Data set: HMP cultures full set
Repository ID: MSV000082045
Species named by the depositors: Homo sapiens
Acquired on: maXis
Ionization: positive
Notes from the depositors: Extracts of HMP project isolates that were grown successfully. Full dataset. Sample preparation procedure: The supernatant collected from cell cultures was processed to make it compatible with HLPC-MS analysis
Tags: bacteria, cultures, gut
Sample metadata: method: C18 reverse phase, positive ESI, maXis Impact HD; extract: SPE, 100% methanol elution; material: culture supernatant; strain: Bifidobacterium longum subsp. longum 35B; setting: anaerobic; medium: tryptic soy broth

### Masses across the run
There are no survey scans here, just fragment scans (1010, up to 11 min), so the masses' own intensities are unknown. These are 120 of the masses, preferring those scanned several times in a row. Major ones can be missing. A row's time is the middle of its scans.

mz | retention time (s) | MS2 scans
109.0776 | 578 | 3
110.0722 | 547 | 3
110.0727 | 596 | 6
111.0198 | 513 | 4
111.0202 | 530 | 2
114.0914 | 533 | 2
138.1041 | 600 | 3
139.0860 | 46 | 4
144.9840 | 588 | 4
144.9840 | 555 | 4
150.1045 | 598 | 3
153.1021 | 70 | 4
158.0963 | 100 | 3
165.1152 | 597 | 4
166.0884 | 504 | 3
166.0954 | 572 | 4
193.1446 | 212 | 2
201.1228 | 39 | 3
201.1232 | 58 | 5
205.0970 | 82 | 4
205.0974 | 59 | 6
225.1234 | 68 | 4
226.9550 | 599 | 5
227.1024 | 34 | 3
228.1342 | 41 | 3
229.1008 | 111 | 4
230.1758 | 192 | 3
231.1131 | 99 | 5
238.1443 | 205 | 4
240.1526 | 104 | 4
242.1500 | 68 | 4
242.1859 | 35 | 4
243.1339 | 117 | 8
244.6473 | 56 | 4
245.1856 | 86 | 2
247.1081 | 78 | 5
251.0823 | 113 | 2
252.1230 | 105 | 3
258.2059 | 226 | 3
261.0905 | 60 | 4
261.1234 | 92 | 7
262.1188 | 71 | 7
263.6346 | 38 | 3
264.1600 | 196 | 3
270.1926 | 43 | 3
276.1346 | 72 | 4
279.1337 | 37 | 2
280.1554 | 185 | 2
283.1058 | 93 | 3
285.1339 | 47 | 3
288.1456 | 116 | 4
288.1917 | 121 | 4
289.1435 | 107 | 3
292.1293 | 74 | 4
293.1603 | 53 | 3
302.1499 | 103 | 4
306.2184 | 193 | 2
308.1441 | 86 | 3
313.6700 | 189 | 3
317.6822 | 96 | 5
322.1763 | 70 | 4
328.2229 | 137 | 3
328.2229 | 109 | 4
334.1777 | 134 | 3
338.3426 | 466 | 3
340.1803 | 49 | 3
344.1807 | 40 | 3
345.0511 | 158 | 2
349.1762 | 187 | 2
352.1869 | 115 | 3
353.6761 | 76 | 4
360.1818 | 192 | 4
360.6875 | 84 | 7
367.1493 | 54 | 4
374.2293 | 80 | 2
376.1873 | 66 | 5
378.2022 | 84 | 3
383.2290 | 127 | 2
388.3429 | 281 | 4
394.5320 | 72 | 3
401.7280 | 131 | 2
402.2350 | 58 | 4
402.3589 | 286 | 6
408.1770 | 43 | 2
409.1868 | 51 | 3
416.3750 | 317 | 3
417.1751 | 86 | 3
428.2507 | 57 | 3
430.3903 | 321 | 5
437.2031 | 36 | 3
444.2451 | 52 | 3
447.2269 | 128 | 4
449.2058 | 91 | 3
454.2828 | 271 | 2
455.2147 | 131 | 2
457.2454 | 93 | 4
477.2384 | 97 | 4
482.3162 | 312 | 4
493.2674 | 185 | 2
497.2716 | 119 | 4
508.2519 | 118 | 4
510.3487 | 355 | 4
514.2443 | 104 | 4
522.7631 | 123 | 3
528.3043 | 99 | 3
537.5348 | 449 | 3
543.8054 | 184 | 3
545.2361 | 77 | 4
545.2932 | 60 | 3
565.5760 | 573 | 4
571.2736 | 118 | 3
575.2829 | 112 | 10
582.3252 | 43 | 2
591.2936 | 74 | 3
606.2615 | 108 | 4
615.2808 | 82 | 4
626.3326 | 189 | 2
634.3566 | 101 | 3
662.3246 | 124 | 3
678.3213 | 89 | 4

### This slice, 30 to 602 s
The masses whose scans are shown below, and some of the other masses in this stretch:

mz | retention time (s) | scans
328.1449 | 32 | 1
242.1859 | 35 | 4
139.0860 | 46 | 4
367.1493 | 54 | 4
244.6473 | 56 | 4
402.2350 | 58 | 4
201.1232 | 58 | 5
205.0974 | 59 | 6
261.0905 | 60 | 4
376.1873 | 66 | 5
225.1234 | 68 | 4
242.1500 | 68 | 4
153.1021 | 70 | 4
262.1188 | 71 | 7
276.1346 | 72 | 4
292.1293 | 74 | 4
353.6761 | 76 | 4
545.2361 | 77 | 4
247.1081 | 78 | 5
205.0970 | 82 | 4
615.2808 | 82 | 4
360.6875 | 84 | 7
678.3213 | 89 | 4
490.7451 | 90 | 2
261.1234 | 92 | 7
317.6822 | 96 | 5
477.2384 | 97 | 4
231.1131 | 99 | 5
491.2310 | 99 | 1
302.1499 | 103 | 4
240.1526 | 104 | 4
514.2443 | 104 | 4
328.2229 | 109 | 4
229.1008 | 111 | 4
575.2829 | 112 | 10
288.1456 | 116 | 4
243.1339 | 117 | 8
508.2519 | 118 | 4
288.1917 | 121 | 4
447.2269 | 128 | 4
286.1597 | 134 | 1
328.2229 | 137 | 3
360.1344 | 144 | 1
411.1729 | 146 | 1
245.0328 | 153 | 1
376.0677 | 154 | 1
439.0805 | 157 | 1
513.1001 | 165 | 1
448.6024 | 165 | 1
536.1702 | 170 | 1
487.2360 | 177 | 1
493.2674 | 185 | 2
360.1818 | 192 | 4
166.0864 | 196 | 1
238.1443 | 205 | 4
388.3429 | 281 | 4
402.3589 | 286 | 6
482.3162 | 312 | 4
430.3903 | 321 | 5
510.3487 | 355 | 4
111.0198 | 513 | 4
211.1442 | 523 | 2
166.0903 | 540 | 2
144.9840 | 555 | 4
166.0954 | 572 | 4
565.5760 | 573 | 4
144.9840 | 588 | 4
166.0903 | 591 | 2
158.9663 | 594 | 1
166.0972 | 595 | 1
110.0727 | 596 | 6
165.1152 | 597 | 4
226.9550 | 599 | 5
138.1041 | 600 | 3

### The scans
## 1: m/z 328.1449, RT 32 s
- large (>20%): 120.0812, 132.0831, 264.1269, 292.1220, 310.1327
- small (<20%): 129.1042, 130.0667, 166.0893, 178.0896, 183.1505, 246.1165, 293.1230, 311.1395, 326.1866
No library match. Formula: undetermined. Neutral losses: H2O to 310.1327, 2 H2O to 292.1220, CH2O2 + H2O to 264.1269. Low-mass fragments fit 120.0812 C8H10N+.

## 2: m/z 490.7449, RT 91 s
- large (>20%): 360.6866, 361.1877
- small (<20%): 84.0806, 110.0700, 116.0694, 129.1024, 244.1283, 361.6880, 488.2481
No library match. Formula: undetermined. Low-mass fragments fit 129.1024 C6H13N2O+, 116.0694 C5H10NO2+.

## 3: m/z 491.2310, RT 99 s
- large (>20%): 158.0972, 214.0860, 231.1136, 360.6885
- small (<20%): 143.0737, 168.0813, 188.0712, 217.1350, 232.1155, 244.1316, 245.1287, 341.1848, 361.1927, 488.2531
Likely formula C24H34N4O5S ([M+H]+, ion C24H35N4O5S+). Estimated probability 0.85. Likely class: Polypeptides. This scan alone may not settle the call.
Structure candidates for C24H34N4O5S [M+H]+, most likely first:
- CSCCC(NC(=O)C1CCCN1)C(=O)NC(Cc1ccccc1)C(=O)N1CCCC1C(=O)O (in silico) 12%
- other 88%
Annotated peaks:
- 245.1287 C14H17N2O2+
- 244.1316 C15H18NO2+
- 231.1136 C13H15N2O2+
- 217.1350 C10H21N2OS+
- 188.0712 C11H10NO2+
- 168.0813 C12H10N+
- 158.0972 C11H12N+
- 143.0737 C10H9N+•

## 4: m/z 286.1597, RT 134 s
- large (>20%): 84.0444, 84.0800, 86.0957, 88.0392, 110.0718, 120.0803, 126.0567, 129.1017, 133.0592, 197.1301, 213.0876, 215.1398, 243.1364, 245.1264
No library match. Formula: undetermined. Low-mass fragments fit 120.0803 C8H10N+, 88.0392 C3H6NO2+, 86.0957 C5H12N+, 84.0800 C5H10N+, 84.0444 C4H6NO+.

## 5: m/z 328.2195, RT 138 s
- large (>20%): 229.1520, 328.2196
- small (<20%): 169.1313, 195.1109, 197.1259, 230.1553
Tentative composition C11H30N5O6+. May be an in-source fragment. Estimated probability 0.61.
Annotated peaks:
- 328.2196 C11H30N5O6+ (precursor)
- 197.1259 C8H15N5O+•

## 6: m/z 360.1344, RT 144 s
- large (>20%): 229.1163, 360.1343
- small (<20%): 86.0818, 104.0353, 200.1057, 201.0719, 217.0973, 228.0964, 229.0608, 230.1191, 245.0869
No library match. Ranked ion formulas (unconfirmed): C18H19FN3O4+, score 0.59. Top candidate: [M+H]+ of C18H18FN3O4. Assuming C18H19FN3O4+: peaks explained: 228.0964 C9H14N3O4+, 201.0719 C13H10FO+, 200.1057 C13H14NO+.

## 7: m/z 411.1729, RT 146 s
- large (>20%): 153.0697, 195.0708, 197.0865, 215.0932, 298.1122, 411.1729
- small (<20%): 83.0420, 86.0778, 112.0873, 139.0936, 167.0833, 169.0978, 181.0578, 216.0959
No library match. Ranked ion formulas (unconfirmed): C20H25F2N2O5+, score 0.90. Top candidate: [M+H]+ of C20H24F2N2O5. Assuming C20H25F2N2O5+: peaks explained: 197.0865 C10H11F2N2+, 195.0708 C10H9F2N2+, 181.0578 C9H7F2N2+, 167.0833 C5H12FN2O3+, 139.0936 C6H13F2O+.

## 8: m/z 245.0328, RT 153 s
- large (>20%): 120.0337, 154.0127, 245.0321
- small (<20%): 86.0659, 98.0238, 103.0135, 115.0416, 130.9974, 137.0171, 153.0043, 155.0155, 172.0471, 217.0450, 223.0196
Likely calcium adduct ion: CaC9H12NO3Na+. Estimated probability 0.64.

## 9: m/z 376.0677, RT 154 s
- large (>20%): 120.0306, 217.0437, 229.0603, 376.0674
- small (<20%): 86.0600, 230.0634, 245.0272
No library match. Ranked ion formulas (unconfirmed): C15H14ClF3N3O3+, score 0.13.

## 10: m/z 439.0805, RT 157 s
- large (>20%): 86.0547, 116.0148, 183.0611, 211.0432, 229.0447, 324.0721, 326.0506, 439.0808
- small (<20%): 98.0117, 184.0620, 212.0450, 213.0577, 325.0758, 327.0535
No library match. Ranked ion formulas (unconfirmed): C18H19N2O9S+, score 0.17.

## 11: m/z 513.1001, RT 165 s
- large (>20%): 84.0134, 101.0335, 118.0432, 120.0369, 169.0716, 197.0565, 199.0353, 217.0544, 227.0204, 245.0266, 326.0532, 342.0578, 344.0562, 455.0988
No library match. Formula: undetermined. Low-mass fragments fit 101.0335 C3H5N2O2+.

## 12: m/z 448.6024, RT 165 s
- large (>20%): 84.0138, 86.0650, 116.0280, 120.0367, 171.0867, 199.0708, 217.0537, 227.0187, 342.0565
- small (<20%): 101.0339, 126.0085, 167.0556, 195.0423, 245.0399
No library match. Formula: undetermined. Low-mass fragments fit 101.0339 C3H5N2O2+.

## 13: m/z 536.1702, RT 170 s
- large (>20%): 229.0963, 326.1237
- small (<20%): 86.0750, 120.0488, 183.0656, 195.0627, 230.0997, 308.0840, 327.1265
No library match. Ranked ion formulas (unconfirmed): C24H30N3O9S+, score 0.11.

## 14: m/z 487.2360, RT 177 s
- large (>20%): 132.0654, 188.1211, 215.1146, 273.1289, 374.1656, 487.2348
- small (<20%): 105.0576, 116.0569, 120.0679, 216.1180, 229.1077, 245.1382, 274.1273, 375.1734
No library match. Ranked ion formulas (unconfirmed): C25H35N4O4S+, score 0.12. Low-mass fragments fit 132.0654 C5H10NO3+.

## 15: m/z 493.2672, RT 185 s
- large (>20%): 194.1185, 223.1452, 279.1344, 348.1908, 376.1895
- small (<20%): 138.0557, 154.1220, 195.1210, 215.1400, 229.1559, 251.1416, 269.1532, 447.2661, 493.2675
Likely formula C24H36N4O7 ([M+H]+, ion C24H37N4O7+). Estimated probability 0.85.
Annotated peaks:
- 493.2675 C24H37N4O7+ (precursor)
- 348.1908 C18H26N3O4+
- 279.1344 C14H19N2O4+
- 269.1532 C18H21O2+
- 251.1416 C18H19O+
- 229.1559 C14H19N3+•
- 223.1452 C12H19N2O2+
- 215.1400 C10H19N2O3+
- 194.1185 C11H16NO2+
- 154.1220 C9H16NO+
- 138.0557 C7H8NO2+

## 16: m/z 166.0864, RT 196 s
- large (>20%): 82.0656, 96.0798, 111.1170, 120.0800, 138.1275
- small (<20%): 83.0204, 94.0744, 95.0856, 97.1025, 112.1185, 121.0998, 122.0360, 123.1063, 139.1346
Likely formula C9H11NO2 ([M+H]+, ion C9H12NO2+). Much of the strong signal is not assigned to this ion.

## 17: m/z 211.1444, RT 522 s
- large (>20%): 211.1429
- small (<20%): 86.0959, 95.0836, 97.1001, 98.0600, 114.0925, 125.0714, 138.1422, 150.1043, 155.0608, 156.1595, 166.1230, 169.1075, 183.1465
The ion is C11H19N2O2+.

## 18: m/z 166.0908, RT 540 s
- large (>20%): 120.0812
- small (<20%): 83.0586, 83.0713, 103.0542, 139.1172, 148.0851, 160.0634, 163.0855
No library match. Formula: undetermined.

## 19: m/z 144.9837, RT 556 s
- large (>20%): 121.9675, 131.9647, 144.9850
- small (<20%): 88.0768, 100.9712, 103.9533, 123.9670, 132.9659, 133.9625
Tentative composition C5H2N2NaS+. This scan alone may not settle the call. Much of the strong signal is not assigned to this ion.

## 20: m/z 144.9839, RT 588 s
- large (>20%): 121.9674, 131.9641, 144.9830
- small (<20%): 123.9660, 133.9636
Tentative composition C5H2N2NaS+. This scan alone may not settle the call. Much of the strong signal is not assigned to this ion.

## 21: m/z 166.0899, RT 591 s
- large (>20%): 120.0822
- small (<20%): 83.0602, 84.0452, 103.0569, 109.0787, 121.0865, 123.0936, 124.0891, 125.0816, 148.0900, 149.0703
Tentative composition C6H16NO2S+. This scan alone may not settle the call.

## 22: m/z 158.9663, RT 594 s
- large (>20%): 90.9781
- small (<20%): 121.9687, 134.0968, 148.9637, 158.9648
Reads as salt cluster ion. This scan alone may not settle the call. Estimated probability 0.63.

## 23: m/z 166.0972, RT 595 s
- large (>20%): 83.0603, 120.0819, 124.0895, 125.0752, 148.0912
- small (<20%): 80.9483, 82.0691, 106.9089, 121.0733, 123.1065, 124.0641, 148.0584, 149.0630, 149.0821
The ion is C8H12N3O+. This scan alone may not settle the call.

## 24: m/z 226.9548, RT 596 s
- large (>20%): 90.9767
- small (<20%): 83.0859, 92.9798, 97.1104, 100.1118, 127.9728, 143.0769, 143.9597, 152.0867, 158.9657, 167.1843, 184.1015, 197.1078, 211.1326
Tentative composition C4H5Cl2N4OS+. This scan alone may not settle the call. Much of the strong signal is not assigned to this ion.

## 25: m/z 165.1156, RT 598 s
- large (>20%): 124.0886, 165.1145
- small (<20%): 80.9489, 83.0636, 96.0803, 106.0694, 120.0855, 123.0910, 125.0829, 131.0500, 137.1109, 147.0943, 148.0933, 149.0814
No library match. Formula: undetermined. Low-mass fragments fit 96.0803 C6H10N+.

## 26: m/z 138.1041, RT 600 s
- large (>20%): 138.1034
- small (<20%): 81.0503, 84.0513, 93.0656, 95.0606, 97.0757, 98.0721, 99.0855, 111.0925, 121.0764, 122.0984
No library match. Formula: undetermined. Neutral losses: NH3 to 121.0764, HCN to 111.0925. Low-mass fragments fit 111.0925 C6H11N2+, 97.0757 C5H9N2+, 95.0606 C5H7N2+.

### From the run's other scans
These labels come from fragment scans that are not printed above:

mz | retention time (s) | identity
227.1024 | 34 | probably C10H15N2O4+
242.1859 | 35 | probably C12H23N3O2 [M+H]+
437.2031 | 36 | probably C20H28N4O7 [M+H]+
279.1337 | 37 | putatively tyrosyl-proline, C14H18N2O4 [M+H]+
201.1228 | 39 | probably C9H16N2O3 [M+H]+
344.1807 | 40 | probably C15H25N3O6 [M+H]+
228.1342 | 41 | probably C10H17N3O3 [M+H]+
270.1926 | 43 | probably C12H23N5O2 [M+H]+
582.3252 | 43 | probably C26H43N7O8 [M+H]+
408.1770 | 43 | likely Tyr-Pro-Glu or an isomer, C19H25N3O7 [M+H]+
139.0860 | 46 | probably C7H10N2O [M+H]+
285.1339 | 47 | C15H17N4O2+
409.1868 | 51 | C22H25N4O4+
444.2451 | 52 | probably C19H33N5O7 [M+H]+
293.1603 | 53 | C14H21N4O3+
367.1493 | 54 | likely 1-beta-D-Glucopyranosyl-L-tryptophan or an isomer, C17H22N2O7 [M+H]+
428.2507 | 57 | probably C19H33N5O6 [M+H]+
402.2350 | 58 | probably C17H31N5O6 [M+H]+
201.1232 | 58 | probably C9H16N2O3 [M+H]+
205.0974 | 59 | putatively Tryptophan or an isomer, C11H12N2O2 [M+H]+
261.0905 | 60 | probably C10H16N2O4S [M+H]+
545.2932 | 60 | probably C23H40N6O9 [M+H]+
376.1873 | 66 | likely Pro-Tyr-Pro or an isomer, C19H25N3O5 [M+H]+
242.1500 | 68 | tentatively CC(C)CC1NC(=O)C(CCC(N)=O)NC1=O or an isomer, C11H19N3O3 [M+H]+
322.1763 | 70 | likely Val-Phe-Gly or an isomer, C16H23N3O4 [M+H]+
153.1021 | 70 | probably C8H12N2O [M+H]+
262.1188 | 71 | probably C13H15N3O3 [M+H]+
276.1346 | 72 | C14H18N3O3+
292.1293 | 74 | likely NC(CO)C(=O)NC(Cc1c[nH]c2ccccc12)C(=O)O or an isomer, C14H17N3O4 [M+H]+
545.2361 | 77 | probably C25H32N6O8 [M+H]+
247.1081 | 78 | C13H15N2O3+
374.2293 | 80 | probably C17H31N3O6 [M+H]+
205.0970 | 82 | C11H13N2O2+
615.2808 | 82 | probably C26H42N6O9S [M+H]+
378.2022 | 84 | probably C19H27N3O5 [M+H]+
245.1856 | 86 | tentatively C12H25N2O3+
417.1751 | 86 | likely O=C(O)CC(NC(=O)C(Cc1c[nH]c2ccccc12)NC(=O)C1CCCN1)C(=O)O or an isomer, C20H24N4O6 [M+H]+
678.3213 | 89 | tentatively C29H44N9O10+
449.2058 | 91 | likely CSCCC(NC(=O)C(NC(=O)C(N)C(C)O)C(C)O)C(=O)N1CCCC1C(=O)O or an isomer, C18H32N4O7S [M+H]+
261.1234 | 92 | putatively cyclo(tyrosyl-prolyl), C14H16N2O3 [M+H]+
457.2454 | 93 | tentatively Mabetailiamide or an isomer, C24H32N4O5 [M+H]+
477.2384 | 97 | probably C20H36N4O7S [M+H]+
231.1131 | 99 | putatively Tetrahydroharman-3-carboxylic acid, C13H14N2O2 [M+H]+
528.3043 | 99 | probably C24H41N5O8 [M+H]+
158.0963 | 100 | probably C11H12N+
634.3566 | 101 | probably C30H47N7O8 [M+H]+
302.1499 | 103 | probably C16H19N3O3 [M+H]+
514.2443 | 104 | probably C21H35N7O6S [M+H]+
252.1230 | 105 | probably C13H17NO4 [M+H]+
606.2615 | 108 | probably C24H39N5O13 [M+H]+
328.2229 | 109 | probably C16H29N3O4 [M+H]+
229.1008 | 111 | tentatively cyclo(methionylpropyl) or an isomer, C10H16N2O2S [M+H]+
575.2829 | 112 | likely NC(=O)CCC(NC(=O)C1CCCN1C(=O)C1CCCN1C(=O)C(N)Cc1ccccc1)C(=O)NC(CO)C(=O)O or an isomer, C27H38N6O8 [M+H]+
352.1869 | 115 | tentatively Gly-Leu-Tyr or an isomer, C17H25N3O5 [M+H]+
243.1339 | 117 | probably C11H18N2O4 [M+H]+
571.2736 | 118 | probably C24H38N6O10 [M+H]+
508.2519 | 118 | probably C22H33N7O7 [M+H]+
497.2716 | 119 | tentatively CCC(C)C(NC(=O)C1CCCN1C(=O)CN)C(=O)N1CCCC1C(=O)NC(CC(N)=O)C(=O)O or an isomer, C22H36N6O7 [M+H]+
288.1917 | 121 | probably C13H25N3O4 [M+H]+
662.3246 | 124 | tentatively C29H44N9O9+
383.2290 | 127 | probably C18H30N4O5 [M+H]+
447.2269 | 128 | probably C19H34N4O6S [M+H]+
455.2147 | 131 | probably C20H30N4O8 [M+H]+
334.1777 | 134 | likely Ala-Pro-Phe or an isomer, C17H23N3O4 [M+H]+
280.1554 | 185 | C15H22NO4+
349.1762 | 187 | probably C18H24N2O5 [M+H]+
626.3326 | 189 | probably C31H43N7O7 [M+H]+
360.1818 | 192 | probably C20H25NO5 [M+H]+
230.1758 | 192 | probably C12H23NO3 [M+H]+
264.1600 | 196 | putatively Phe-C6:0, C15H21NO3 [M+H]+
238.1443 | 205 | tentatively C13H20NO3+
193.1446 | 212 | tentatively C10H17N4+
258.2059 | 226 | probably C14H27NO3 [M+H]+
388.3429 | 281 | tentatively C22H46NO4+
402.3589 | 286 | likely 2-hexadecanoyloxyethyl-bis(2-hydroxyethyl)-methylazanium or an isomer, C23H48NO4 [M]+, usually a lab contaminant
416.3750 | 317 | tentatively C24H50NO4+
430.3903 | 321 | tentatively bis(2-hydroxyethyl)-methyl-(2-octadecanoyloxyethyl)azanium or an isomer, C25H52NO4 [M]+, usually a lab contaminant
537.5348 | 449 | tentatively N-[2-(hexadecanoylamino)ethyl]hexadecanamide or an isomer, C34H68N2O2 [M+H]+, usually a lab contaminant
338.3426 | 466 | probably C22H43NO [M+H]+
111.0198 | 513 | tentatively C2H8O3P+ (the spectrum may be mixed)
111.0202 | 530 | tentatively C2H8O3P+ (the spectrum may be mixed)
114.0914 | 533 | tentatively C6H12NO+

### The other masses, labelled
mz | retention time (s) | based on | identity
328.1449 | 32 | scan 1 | unassigned
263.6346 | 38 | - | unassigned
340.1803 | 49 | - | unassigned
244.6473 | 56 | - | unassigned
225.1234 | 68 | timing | probably [M+H-NH3]+ of the molecule that gives 242.1500 (tentatively CC(C)CC1NC(=O)C(CCC(N)=O)NC1=O or an isomer)
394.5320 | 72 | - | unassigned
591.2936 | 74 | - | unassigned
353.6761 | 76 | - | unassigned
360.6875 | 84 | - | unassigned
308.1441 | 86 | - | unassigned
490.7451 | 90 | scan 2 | unassigned
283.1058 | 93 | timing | probably [M+Na]+ of the molecule that gives 261.1234 (putatively cyclo(tyrosyl-prolyl))
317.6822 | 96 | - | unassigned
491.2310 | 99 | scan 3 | probably C24H34N4O5S [M+H]+
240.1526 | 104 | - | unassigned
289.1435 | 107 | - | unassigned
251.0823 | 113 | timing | probably [M+Na]+ of the molecule that gives 229.1008 (tentatively cyclo(methionylpropyl) or an isomer)
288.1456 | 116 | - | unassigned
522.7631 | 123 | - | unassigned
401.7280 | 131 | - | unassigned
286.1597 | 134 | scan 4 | unassigned
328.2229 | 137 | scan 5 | tentatively C11H30N5O6+
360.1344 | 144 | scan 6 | unassigned
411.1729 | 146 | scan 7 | unassigned
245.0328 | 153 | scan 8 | probably a calcium adduct ion
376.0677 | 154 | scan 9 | unassigned
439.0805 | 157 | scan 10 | unassigned
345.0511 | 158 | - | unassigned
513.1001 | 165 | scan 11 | unassigned
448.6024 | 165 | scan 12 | unassigned
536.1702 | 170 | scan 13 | unassigned
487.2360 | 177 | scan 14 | unassigned
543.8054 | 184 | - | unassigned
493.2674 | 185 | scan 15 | probably C24H36N4O7 [M+H]+
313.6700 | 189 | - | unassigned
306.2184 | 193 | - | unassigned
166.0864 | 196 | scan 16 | probably C9H11NO2 [M+H]+ (the spectrum may be mixed)
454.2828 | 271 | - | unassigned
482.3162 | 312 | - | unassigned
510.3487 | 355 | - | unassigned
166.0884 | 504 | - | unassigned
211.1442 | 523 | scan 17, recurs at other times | probably C11H19N2O2+ (perhaps background, or a peak's tail)
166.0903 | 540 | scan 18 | unassigned
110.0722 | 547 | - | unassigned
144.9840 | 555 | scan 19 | tentatively C5H2N2NaS+ (the spectrum may be mixed)
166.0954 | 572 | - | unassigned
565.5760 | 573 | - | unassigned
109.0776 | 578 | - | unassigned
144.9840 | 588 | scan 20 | tentatively C5H2N2NaS+ (the spectrum may be mixed)
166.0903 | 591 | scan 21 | tentatively C6H16NO2S+
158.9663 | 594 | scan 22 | probably a salt cluster ion
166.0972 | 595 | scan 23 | probably C8H12N3O+
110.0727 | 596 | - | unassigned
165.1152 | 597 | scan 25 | unassigned
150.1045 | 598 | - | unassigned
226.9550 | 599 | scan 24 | tentatively C4H5Cl2N4OS+ (the spectrum may be mixed)
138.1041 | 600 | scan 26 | unassigned

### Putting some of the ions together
- At 68 s, 2 masses probably come from one molecule, tentatively CC(C)CC1NC(=O)C(CCC(N)=O)NC1=O or an isomer (C11H19N3O3): 242.1500 [M+H]+ and 225.1234 [M+H-NH3]+.
- At 92 s, 2 masses probably come from one molecule, putatively cyclo(tyrosyl-prolyl) (C14H16N2O3): 261.1234 [M+H]+ and 283.1058 [M+Na]+.
- At 111 s, 2 masses probably come from one molecule, tentatively cyclo(methionylpropyl) or an isomer (C10H16N2O2S): 229.1008 [M+H]+ and 251.0823 [M+Na]+.